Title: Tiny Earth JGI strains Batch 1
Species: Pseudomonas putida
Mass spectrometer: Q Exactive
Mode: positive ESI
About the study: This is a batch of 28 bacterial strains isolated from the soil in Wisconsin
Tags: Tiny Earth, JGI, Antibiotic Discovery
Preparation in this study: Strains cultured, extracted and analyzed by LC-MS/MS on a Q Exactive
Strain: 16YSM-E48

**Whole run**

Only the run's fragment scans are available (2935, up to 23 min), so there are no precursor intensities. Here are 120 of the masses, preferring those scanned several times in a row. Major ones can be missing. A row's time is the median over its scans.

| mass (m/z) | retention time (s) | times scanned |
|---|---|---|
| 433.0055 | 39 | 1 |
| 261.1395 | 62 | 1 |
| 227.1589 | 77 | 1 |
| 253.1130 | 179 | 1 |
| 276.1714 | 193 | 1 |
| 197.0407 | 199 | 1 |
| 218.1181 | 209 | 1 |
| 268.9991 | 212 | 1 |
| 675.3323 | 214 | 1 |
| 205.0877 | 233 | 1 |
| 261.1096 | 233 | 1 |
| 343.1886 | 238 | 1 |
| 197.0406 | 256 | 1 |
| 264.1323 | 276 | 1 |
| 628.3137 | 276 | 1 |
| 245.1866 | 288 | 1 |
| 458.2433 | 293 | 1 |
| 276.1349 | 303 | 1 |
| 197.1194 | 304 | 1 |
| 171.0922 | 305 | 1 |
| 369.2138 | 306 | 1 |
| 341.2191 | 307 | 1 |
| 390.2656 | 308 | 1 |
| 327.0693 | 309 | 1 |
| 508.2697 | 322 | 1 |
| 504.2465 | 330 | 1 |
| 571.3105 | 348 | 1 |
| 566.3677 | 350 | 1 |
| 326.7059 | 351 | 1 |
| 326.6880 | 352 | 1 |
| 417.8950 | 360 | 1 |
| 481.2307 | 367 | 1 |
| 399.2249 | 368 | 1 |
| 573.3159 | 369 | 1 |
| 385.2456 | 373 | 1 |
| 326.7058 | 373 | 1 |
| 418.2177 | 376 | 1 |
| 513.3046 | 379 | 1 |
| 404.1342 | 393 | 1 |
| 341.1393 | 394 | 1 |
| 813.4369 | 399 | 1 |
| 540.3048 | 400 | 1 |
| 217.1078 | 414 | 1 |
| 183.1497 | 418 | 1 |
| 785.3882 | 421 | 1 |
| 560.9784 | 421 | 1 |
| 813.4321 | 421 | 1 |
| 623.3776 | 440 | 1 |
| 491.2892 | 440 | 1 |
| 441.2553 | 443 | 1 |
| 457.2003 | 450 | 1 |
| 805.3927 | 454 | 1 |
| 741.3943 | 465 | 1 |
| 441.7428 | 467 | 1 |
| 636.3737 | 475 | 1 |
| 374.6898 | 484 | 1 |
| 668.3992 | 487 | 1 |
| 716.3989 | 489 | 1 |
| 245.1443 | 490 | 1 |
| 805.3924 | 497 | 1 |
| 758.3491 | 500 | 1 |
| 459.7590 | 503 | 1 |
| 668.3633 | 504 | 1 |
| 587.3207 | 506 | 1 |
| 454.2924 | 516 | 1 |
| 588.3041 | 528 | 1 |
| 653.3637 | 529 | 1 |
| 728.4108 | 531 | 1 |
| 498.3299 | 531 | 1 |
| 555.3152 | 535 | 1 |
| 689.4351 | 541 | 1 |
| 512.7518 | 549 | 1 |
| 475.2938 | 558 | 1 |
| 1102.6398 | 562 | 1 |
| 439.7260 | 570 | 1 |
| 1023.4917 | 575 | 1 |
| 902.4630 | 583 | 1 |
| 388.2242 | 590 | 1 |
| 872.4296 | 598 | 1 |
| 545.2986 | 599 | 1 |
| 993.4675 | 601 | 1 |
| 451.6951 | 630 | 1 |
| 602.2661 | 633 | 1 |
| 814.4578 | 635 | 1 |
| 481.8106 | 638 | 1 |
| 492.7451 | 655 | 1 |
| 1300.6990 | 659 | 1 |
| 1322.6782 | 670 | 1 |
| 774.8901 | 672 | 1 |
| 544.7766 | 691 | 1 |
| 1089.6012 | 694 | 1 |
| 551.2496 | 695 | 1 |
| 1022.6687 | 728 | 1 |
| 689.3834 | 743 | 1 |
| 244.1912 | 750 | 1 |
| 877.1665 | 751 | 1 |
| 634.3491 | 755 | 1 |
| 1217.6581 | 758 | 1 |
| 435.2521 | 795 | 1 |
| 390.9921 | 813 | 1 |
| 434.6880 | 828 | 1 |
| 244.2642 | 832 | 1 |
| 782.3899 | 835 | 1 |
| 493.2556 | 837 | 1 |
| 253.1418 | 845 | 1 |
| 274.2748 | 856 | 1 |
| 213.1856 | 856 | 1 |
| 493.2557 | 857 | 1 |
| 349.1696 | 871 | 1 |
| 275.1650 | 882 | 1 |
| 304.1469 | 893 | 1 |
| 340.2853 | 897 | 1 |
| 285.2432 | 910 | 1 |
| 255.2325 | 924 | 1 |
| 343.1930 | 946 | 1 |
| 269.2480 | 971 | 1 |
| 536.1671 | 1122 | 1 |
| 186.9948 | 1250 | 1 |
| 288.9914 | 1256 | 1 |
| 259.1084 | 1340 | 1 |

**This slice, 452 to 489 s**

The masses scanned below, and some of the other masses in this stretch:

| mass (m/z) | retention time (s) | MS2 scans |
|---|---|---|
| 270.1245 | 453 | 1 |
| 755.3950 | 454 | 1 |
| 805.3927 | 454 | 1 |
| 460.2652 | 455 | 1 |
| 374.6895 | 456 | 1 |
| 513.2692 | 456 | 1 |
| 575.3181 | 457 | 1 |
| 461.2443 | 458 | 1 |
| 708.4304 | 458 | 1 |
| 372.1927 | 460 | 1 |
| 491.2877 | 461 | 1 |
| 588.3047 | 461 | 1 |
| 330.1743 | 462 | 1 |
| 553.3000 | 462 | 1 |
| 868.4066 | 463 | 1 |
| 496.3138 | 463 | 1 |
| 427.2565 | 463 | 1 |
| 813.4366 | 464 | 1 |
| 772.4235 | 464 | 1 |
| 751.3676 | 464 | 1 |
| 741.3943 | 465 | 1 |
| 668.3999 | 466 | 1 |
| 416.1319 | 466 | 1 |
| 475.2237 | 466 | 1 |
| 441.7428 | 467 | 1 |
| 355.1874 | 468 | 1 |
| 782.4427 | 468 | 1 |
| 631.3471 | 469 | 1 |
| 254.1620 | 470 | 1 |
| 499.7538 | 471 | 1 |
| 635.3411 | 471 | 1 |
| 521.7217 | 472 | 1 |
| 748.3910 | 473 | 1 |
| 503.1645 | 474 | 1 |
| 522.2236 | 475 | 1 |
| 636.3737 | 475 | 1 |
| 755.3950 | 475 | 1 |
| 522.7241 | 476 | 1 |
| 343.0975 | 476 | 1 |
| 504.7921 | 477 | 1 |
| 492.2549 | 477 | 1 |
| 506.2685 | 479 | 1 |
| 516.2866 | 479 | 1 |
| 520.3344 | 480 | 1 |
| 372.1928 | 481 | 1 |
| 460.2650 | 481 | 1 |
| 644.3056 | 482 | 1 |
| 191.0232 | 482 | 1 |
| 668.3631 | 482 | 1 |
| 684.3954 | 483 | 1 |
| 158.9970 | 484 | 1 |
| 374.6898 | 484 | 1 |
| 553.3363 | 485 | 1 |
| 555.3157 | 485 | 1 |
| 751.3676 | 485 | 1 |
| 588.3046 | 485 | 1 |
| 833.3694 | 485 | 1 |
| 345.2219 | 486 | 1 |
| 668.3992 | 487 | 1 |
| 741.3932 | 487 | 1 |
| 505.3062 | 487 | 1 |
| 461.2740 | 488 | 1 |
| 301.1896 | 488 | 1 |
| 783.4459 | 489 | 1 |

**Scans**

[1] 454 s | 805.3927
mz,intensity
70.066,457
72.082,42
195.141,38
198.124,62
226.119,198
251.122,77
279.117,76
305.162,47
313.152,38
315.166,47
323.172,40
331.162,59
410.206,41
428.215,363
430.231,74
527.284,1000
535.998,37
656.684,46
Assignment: Likely formula C37H56N8O10S ([M+H]+, ion C37H57N8O10S+).
Ranked candidates for C37H56N8O10S [M+H]+: CSCCC(N)C(=O)NC(Cc1ccccc1)C(=O)N1CCCC1C(=O)N1CCCC1C(=O)NC(CCC(N)=O)C(=O)NC(CO)C(=O)NC(C(=O)O)C(C)C (in silico), p=0.10; not listed, p=0.90
Peaks: 70.066 C4H8N+; 72.082 C4H10N+; 198.124 C9H16N3O2+; 226.119 C10H16N3O3+; 305.162 C15H21N4O3+; 323.172 C15H23N4O4+; 410.206 C18H28N5O6+; 430.231 C18H32N5O7+

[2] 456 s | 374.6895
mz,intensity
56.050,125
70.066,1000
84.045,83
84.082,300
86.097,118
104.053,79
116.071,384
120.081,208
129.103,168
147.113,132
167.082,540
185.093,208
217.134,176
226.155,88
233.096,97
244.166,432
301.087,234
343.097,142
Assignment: Small ions: 167.082 C8H11N2O2+, 147.113 C6H15N2O2+, 129.103 C6H13N2O+, 120.081 C8H10N+, 116.071 C5H10NO2+, 86.097 C5H12N+, 84.082 C5H10N+, 84.045 C4H6NO+. Possible markers: 120.081 (phenylalanine immonium), 84.082 (lysine or pipecolate immonium). No confident formula. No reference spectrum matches.

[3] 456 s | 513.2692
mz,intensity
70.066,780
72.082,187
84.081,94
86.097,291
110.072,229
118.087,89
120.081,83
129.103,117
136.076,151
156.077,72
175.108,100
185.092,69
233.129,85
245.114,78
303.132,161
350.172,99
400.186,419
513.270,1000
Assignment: Tentative composition C25H38N4NaO6+. Another ion of the same compound would help confirm this.
Peaks: 70.066 C4H8N+; 72.082 C4H10N+; 84.081 C5H10N+; 86.097 C5H12N+; 110.072 C5H8N3+; 118.087 C5H12NO2+; 120.081 C8H10N+; 129.103 C6H13N2O+; 136.076 C8H10NO+; 156.077 C6H10N3O2+; 175.108 C7H15N2O3+; 185.092 C8H13N2O3+; 233.129 C13H17N2O2+; 245.114 C10H17N2O5+; 303.132 C14H20N2NaO4+; 350.172 C17H24N3O5+; 400.186 C19H27N3NaO5+; 513.270 C25H38N4NaO6+ precursor

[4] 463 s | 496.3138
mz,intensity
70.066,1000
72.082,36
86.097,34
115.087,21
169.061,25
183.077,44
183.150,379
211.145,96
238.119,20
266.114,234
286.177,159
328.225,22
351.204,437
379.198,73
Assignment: Likely formula C24H41N5O6 ([M+H]+, ion C24H42N5O6+).
Peaks: 70.066 C4H8N+; 183.077 C8H11N2O3+; 183.150 C10H19N2O+; 211.145 C11H19N2O2+; 266.114 C12H16N3O4+; 286.177 C13H24N3O4+; 351.204 C17H27N4O4+; 379.198 C18H27N4O5+

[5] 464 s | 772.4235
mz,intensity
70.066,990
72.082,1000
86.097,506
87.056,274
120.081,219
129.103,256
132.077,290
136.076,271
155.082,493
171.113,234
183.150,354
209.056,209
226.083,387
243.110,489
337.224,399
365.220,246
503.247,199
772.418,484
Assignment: Small ions: 171.113 C8H15N2O2+, 155.082 C7H11N2O2+, 136.076 C8H10NO+, 129.103 C6H13N2O+, 120.081 C8H10N+, 87.056 C3H7N2O+, 86.097 C5H12N+. Possible markers: 136.076 (tyrosine immonium), 120.081 (phenylalanine immonium), 86.097 (leucine or isoleucine immonium). No confident formula. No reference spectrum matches.

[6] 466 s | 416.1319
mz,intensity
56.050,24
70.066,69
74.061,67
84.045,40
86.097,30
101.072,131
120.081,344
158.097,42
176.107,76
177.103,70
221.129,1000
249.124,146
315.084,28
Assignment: Small ions: 120.081 C8H10N+, 101.072 C4H9N2O+. Possible markers: 120.081 (phenylalanine immonium). Tentative formulas, best first: C17H26N3O5S2+ 0.26; C16H22N3O10+ 0.09. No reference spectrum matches.

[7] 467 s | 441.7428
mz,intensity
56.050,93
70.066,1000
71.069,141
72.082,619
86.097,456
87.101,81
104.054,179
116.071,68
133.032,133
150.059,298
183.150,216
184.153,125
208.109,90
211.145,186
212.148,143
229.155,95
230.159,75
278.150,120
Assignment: Small ions: 116.071 C5H10NO2+, 86.097 C5H12N+. Possible markers: 86.097 (leucine or isoleucine immonium). No confident formula. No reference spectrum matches.

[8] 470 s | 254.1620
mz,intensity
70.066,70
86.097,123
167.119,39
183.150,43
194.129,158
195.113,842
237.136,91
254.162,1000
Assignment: Tentatively Verpacamide A, NC(N)=NCCCC1NC(=O)C2CCCN2C1=O or a related isomer (C11H19N5O2, [M+H]+). Class: Carboxylic acids and derivatives.
Peaks: 70.066 C4H8N+; 86.097 C5H12N+; 167.119 C9H15N2O+ loss of C2H5N3O; 183.150 C10H19N2O+ loss of CHN3O; 194.129 C10H16N3O+ loss of CH4N2O; 195.113 C10H15N2O2+ loss of CH5N3; 237.136 C11H17N4O2+ loss of NH3; 254.162 C11H20N5O2+ precursor

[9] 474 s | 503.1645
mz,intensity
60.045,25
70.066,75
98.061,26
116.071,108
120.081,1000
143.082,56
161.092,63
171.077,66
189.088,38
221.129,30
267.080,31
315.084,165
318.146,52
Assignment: Small ions: 171.077 C7H11N2O3+, 161.092 C6H13N2O3+, 143.082 C6H11N2O2+, 120.081 C8H10N+, 116.071 C5H10NO2+. Possible markers: 120.081 (phenylalanine immonium). Tentative formulas, best first: C22H28N2NaO10+ 0.12. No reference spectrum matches.

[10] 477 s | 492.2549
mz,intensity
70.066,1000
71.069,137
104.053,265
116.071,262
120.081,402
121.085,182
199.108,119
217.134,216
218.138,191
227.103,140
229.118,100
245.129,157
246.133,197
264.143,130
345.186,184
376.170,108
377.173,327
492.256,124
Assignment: Likely formula C24H34N4O7 ([M+H]+, ion C24H35N4O7+). What was isolated is the M+1 isotope of that ion.

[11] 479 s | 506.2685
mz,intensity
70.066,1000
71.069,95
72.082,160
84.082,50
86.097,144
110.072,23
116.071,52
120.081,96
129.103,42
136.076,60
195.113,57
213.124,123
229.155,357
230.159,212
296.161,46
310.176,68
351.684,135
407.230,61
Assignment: Small ions: 136.076 C8H10NO+, 120.081 C8H10N+, 116.071 C5H10NO2+, 86.097 C5H12N+, 84.082 C5H10N+. No confident formula. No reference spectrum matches.

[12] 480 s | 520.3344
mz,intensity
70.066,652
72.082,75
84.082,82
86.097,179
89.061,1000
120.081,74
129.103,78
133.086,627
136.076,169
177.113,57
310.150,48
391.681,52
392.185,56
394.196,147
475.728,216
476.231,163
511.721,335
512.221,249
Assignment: Tentative composition C22H50NO12+. Class: Organooxygen compounds.
Peaks: 89.061 C4H9O2+; 133.086 C6H13O3+; 177.113 C8H17O4+

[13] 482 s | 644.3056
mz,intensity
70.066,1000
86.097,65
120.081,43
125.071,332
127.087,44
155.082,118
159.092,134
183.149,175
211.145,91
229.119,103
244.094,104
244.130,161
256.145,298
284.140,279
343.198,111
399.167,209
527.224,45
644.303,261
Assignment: Likely formula C30H41N7O9 ([M+H]+, ion C30H42N7O9+).
Ranked candidates for C30H41N7O9 [M+H]+: CC(C)C(NC(=O)C(CCC(N)=O)NC(=O)C(CC(=O)O)NC(=O)C(Cc1c[nH]c2ccccc12)NC(=O)C1CCCN1)C(=O)O (in silico), p=0.19; not listed, p=0.81
Peaks: 70.066 C4H8N+; 86.097 C5H12N+; 120.081 C8H10N+; 125.071 C6H9N2O+; 127.087 C6H11N2O+; 155.082 C7H11N2O2+; 159.092 C10H11N2+; 183.149 C10H19N2O+; 211.145 C11H19N2O2+; 229.119 C10H17N2O4+; 244.094 C9H14N3O5+; 244.130 C10H18N3O4+; 256.145 C15H18N3O+; 284.140 C16H18N3O2+; 644.303 C30H42N7O9+ precursor

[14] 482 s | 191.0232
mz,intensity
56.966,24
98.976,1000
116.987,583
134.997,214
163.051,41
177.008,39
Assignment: Probably not a sample metabolite as such: calcium adduct ion, CaC5H11O5+.

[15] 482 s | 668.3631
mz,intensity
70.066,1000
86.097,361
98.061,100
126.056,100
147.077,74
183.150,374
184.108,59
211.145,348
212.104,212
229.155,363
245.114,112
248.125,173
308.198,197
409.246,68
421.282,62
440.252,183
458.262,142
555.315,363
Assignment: Likely formula C30H49N7O10 ([M+H]+, ion C30H50N7O10+).
Peaks: 70.066 C4H8N+; 86.097 C5H12N+; 98.061 C5H8NO+; 126.056 C6H8NO2+; 147.077 C5H11N2O3+; 183.150 C10H19N2O+; 184.108 C8H14N3O2+; 211.145 C11H19N2O2+; 212.104 C9H14N3O3+; 229.155 C11H21N2O3+; 245.114 C10H17N2O5+; 248.125 C9H18N3O5+; 308.198 C16H26N3O3+; 409.246 C20H33N4O5+; 458.262 C20H36N5O7+; 555.315 C25H43N6O8+

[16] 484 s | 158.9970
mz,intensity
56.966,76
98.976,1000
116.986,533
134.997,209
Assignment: Likely inorganic or metal-containing ion.

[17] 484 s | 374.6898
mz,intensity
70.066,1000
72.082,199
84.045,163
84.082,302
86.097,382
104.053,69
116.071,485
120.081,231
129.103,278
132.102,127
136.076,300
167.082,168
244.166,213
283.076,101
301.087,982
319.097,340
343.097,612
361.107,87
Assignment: Small ions: 167.082 C8H11N2O2+, 136.076 C8H10NO+, 132.102 C6H14NO2+, 129.103 C6H13N2O+, 120.081 C8H10N+, 116.071 C5H10NO2+, 86.097 C5H12N+, 84.082 C5H10N+. Possible markers: 136.076 (tyrosine immonium), 120.081 (phenylalanine immonium), 86.097 (leucine or isoleucine immonium). No confident formula. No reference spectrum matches.

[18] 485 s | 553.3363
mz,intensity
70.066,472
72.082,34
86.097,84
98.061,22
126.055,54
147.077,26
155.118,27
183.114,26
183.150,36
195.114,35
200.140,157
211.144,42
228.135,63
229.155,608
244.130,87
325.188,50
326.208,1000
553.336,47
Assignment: Tentatively CCC(C)C(NC(=O)C(N)CC(N)=O)C(=O)N1CCCC1C(=O)N1CCCC1C(=O)NC(CC(C)C)C(=O)O or a related isomer (C26H44N6O7, [M+H]+). Class: Polypeptides. This scan alone may not settle the call.
Peaks: 70.066 C4H8N+; 86.097 C5H12N+; 126.055 C6H8NO2+; 200.140 C9H18N3O2+; 211.144 C11H19N2O2+; 228.135 C10H18N3O3+; 229.155 C11H21N2O3+; 244.130 C10H18N3O4+; 325.188 C15H25N4O4+; 326.208 C16H28N3O4+; 553.336 C26H45N6O7+ precursor

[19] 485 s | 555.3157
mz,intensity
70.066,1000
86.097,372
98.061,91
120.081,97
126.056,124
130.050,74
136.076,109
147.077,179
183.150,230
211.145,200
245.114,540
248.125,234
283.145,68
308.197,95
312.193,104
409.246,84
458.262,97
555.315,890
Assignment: Likely formula C25H42N6O8 ([M+H]+, ion C25H43N6O8+). Class: Polypeptides.
Ranked candidates for C25H42N6O8 [M+H]+: CC(C)CC(NC(=O)C1CCCN1C(=O)C1CCCN1)C(=O)NC(C(=O)NC(CCC(N)=O)C(=O)O)C(C)O (in silico), p=0.09; CCC(C)C(NC(=O)C1CCCN1C(=O)C1CCCN1)C(=O)NC(C(=O)NC(CCC(N)=O)C(=O)O)C(C)O (in silico), p=0.05; not listed, p=0.86
Peaks: 70.066 C4H8N+; 86.097 C5H12N+; 98.061 C5H8NO+; 120.081 C8H10N+; 126.056 C6H8NO2+; 130.050 C5H8NO3+; 136.076 C8H10NO+; 147.077 C5H11N2O3+; 183.150 C10H19N2O+; 211.145 C11H19N2O2+; 245.114 C10H17N2O5+; 248.125 C9H18N3O5+; 283.145 C17H19N2O2+; 312.193 C15H26N3O4+; 409.246 C20H33N4O5+; 458.262 C20H36N5O7+ loss of C5H7NO; 555.315 C25H43N6O8+ precursor

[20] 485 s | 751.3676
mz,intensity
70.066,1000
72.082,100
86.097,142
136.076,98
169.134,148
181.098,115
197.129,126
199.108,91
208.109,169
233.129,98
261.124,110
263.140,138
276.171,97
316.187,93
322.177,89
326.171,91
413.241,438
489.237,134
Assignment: Tentatively CC(C)C(NC(=O)C(N)Cc1ccc(O)cc1)C(=O)N1CCCC1C(=O)NC(CCC(=O)O)C(=O)N1CCCC1C(=O)NC(Cc1ccccc1)C(=O)O or a related isomer (C38H50N6O10, [M+H]+).
Peaks: 70.066 C4H8N+; 72.082 C4H10N+; 86.097 C5H12N+; 136.076 C8H10NO+; 169.134 C9H17N2O+; 181.098 C9H13N2O2+; 197.129 C10H17N2O2+; 199.108 C9H15N2O3+; 208.109 C10H14N3O2+; 233.129 C13H17N2O2+; 261.124 C14H17N2O3+; 263.140 C14H19N2O3+; 276.171 C15H22N3O2+; 316.187 C14H26N3O5+; 322.177 C16H24N3O4+; 326.171 C15H24N3O5+; 489.237 C24H33N4O7+

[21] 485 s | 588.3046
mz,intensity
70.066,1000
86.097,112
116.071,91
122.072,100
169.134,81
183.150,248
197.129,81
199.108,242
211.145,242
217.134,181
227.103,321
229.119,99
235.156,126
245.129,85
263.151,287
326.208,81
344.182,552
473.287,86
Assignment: Likely formula C29H41N5O8 ([M+H]+, ion C29H42N5O8+).
Ranked candidates for C29H41N5O8 [M+H]+: CC(C)C(NC(=O)C(CCC(=O)O)NC(=O)C1CCCN1C(=O)C(Cc1ccccc1)NC(=O)C1CCCN1)C(=O)O (in silico), p=0.11; not listed, p=0.89
Peaks: 70.066 C4H8N+; 86.097 C5H12N+; 116.071 C5H10NO2+; 122.072 C6H8N3+; 169.134 C9H17N2O+; 183.150 C10H19N2O+; 197.129 C10H17N2O2+; 199.108 C9H15N2O3+; 211.145 C11H19N2O2+; 217.134 C13H17N2O+; 227.103 C10H15N2O4+; 229.119 C10H17N2O4+; 245.129 C14H17N2O2+; 263.151 C13H19N4O2+; 326.208 C16H28N3O4+; 344.182 C15H26N3O6+

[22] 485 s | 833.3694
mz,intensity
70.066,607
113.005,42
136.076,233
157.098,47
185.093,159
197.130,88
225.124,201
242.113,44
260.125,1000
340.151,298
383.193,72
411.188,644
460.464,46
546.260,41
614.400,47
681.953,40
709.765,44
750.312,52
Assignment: Likely formula C37H52N8O14 ([M+H]+, ion C37H53N8O14+). Class: Polypeptides.
Ranked candidates for C37H52N8O14 [M+H]+: CC(C)CC(NC(=O)C1CCC(=O)N1)C(=O)NC(CC(=O)O)C(=O)NC(C)C(=O)NC(Cc1ccc(O)cc1)C(=O)N1CCCC1C(=O)NC(CO)C(=O)NCC(=O)O (in silico), p=0.09; CCC(C)C(NC(=O)C1CCC(=O)N1)C(=O)NC(CC(=O)O)C(=O)NC(C)C(=O)NC(Cc1ccc(O)cc1)C(=O)N1CCCC1C(=O)NC(CO)C(=O)NCC(=O)O (in silico), p=0.03; not listed, p=0.88
Peaks: 70.066 C4H8N+; 136.076 C8H10NO+; 157.098 C7H13N2O2+; 185.093 C8H13N2O3+; 197.130 C10H17N2O2+; 225.124 C11H17N2O3+; 260.125 C10H18N3O5+; 750.312 C36H44N7O11+

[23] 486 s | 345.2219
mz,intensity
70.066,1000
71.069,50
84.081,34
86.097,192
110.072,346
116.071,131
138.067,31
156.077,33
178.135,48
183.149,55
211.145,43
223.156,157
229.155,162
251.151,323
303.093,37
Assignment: Small ions: 116.071 C5H10NO2+, 110.072 C5H8N3+, 86.097 C5H12N+. Possible markers: 110.072 (histidine immonium), 86.097 (leucine or isoleucine immonium). No confident formula. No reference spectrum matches.

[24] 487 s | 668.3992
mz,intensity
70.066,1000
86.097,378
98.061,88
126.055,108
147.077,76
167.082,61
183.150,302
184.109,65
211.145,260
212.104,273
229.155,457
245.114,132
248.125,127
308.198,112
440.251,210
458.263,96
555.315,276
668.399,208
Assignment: Tentatively CCC(C)C(N)C(=O)N1CCCC1C(=O)N1CCCC1C(=O)NC(CC(C)C)C(=O)NC(C(=O)NC(CCC(N)=O)C(=O)O)C(C)O or a related isomer (C31H53N7O9, [M+H]+). Class: Polypeptides.
Peaks: 70.066 C4H8N+; 86.097 C5H12N+; 98.061 C5H8NO+; 126.055 C6H8NO2+; 147.077 C5H11N2O3+; 167.082 C8H11N2O2+; 183.150 C10H19N2O+; 184.109 C8H14N3O2+; 211.145 C11H19N2O2+; 212.104 C9H14N3O3+; 229.155 C11H21N2O3+; 245.114 C10H17N2O5+; 248.125 C9H18N3O5+; 308.198 C16H26N3O3+; 440.251 C20H34N5O6+; 458.263 C20H36N5O7+; 555.315 C25H43N6O8+; 668.399 C31H54N7O9+ precursor

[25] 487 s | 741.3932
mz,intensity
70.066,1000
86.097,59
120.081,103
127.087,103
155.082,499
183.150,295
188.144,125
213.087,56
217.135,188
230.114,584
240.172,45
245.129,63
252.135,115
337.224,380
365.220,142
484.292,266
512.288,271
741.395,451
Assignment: Likely formula C36H52N8O9 ([M+H]+, ion C36H53N8O9+).
Ranked candidates for C36H52N8O9 [M+H]+: CCC(C)C(NC(=O)C1CCCN1C(=O)CNC(=O)C1CCCN1C(=O)C(N)Cc1ccccc1)C(=O)N1CCCC1C(=O)NC(CC(N)=O)C(=O)O, p=0.39; not listed, p=0.61
Peaks: 70.066 C4H8N+; 86.097 C5H12N+; 120.081 C8H10N+; 127.087 C6H11N2O+; 155.082 C7H11N2O2+; 183.150 C10H19N2O+; 188.144 C13H18N+; 213.087 C9H13N2O4+; 217.135 C13H17N2O+; 230.114 C9H16N3O4+; 240.172 C12H22N3O2+; 245.129 C14H17N2O2+; 252.135 C12H18N3O3+; 365.220 C18H29N4O4+; 741.395 C36H53N8O9+ precursor

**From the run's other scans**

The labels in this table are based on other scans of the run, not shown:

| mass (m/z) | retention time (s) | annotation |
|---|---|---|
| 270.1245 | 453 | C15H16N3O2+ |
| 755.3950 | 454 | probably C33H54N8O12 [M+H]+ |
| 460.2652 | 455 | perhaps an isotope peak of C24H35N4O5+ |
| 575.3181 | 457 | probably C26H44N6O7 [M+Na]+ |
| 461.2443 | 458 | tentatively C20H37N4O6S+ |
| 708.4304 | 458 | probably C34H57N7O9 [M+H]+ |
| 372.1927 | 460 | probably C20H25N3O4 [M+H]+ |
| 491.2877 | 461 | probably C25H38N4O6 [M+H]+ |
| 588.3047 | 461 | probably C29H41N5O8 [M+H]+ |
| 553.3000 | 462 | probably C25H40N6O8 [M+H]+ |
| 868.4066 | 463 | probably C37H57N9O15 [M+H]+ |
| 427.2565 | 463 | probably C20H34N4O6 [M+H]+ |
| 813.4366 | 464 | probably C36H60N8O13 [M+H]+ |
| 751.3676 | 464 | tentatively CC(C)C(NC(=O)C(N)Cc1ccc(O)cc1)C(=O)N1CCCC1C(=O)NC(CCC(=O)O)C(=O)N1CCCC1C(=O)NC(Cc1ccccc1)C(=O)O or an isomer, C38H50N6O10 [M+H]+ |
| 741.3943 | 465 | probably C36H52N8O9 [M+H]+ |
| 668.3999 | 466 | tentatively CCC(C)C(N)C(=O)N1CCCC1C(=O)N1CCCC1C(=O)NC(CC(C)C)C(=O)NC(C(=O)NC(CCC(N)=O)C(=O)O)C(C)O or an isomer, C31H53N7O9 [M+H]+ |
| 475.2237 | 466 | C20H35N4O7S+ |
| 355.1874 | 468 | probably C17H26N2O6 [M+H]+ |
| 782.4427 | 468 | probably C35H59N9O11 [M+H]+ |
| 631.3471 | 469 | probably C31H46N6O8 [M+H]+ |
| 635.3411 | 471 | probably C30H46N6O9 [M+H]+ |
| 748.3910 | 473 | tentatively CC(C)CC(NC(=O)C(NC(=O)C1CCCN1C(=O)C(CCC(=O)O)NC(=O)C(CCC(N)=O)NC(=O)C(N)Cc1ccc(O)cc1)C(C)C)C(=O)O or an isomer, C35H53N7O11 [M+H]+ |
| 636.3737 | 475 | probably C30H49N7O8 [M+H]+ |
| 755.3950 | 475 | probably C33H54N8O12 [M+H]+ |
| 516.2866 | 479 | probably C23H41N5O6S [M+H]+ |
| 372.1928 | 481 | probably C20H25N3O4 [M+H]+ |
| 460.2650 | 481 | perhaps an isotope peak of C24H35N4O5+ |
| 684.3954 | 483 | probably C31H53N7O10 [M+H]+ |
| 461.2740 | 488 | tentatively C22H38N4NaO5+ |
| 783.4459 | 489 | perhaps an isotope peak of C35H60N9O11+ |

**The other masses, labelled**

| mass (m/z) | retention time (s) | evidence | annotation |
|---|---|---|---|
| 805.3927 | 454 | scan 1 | probably C37H56N8O10S [M+H]+ |
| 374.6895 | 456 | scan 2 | unlabelled |
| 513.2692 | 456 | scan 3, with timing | probably [M+Na]+ of the molecule that gives 491.2877 (C25H38N4O6) |
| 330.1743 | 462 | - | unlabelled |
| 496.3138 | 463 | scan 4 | probably C24H41N5O6 [M+H]+ |
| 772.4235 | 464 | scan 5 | unlabelled |
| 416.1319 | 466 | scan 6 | unlabelled |
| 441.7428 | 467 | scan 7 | unlabelled |
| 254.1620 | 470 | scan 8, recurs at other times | tentatively Verpacamide A or an isomer, C11H19N5O2 [M+H]+ (perhaps background, or a peak's tail) |
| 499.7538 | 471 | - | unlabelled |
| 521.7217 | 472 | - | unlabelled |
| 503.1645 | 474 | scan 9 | unlabelled |
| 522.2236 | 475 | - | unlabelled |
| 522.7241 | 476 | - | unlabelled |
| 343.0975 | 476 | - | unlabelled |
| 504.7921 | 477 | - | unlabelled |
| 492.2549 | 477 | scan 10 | perhaps an isotope peak of C24H35N4O7+ |
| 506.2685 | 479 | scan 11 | unlabelled |
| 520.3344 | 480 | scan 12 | tentatively C22H50NO12+ |
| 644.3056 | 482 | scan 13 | probably C30H41N7O9 [M+H]+ |
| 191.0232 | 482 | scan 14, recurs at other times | probably a calcium adduct ion (perhaps background, or a peak's tail) |
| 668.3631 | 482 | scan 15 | probably C30H49N7O10 [M+H]+ |
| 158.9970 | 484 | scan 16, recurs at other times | probably an inorganic or metal-containing ion (perhaps background, or a peak's tail) |
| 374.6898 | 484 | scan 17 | unlabelled |
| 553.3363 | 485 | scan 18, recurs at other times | tentatively CCC(C)C(NC(=O)C(N)CC(N)=O)C(=O)N1CCCC1C(=O)N1CCCC1C(=O)NC(CC(C)C)C(=O)O or an isomer, C26H44N6O7 [M+H]+ (perhaps background, or a peak's tail) |
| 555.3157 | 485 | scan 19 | probably C25H42N6O8 [M+H]+ |
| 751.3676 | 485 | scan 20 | tentatively CC(C)C(NC(=O)C(N)Cc1ccc(O)cc1)C(=O)N1CCCC1C(=O)NC(CCC(=O)O)C(=O)N1CCCC1C(=O)NC(Cc1ccccc1)C(=O)O or an isomer, C38H50N6O10 [M+H]+ |
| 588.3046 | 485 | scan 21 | probably C29H41N5O8 [M+H]+ |
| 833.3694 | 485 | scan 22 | probably C37H52N8O14 [M+H]+ |
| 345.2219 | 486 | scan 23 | unlabelled |
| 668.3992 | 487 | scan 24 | tentatively CCC(C)C(N)C(=O)N1CCCC1C(=O)N1CCCC1C(=O)NC(CC(C)C)C(=O)NC(C(=O)NC(CCC(N)=O)C(=O)O)C(C)O or an isomer, C31H53N7O9 [M+H]+ |
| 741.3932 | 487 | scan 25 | probably C36H52N8O9 [M+H]+ |
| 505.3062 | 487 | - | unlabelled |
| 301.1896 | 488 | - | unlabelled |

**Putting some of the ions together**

- At 461 s, 2 masses probably come from one molecule, C25H38N4O6: 491.2877 [M+H]+ and 513.2692 [M+Na]+.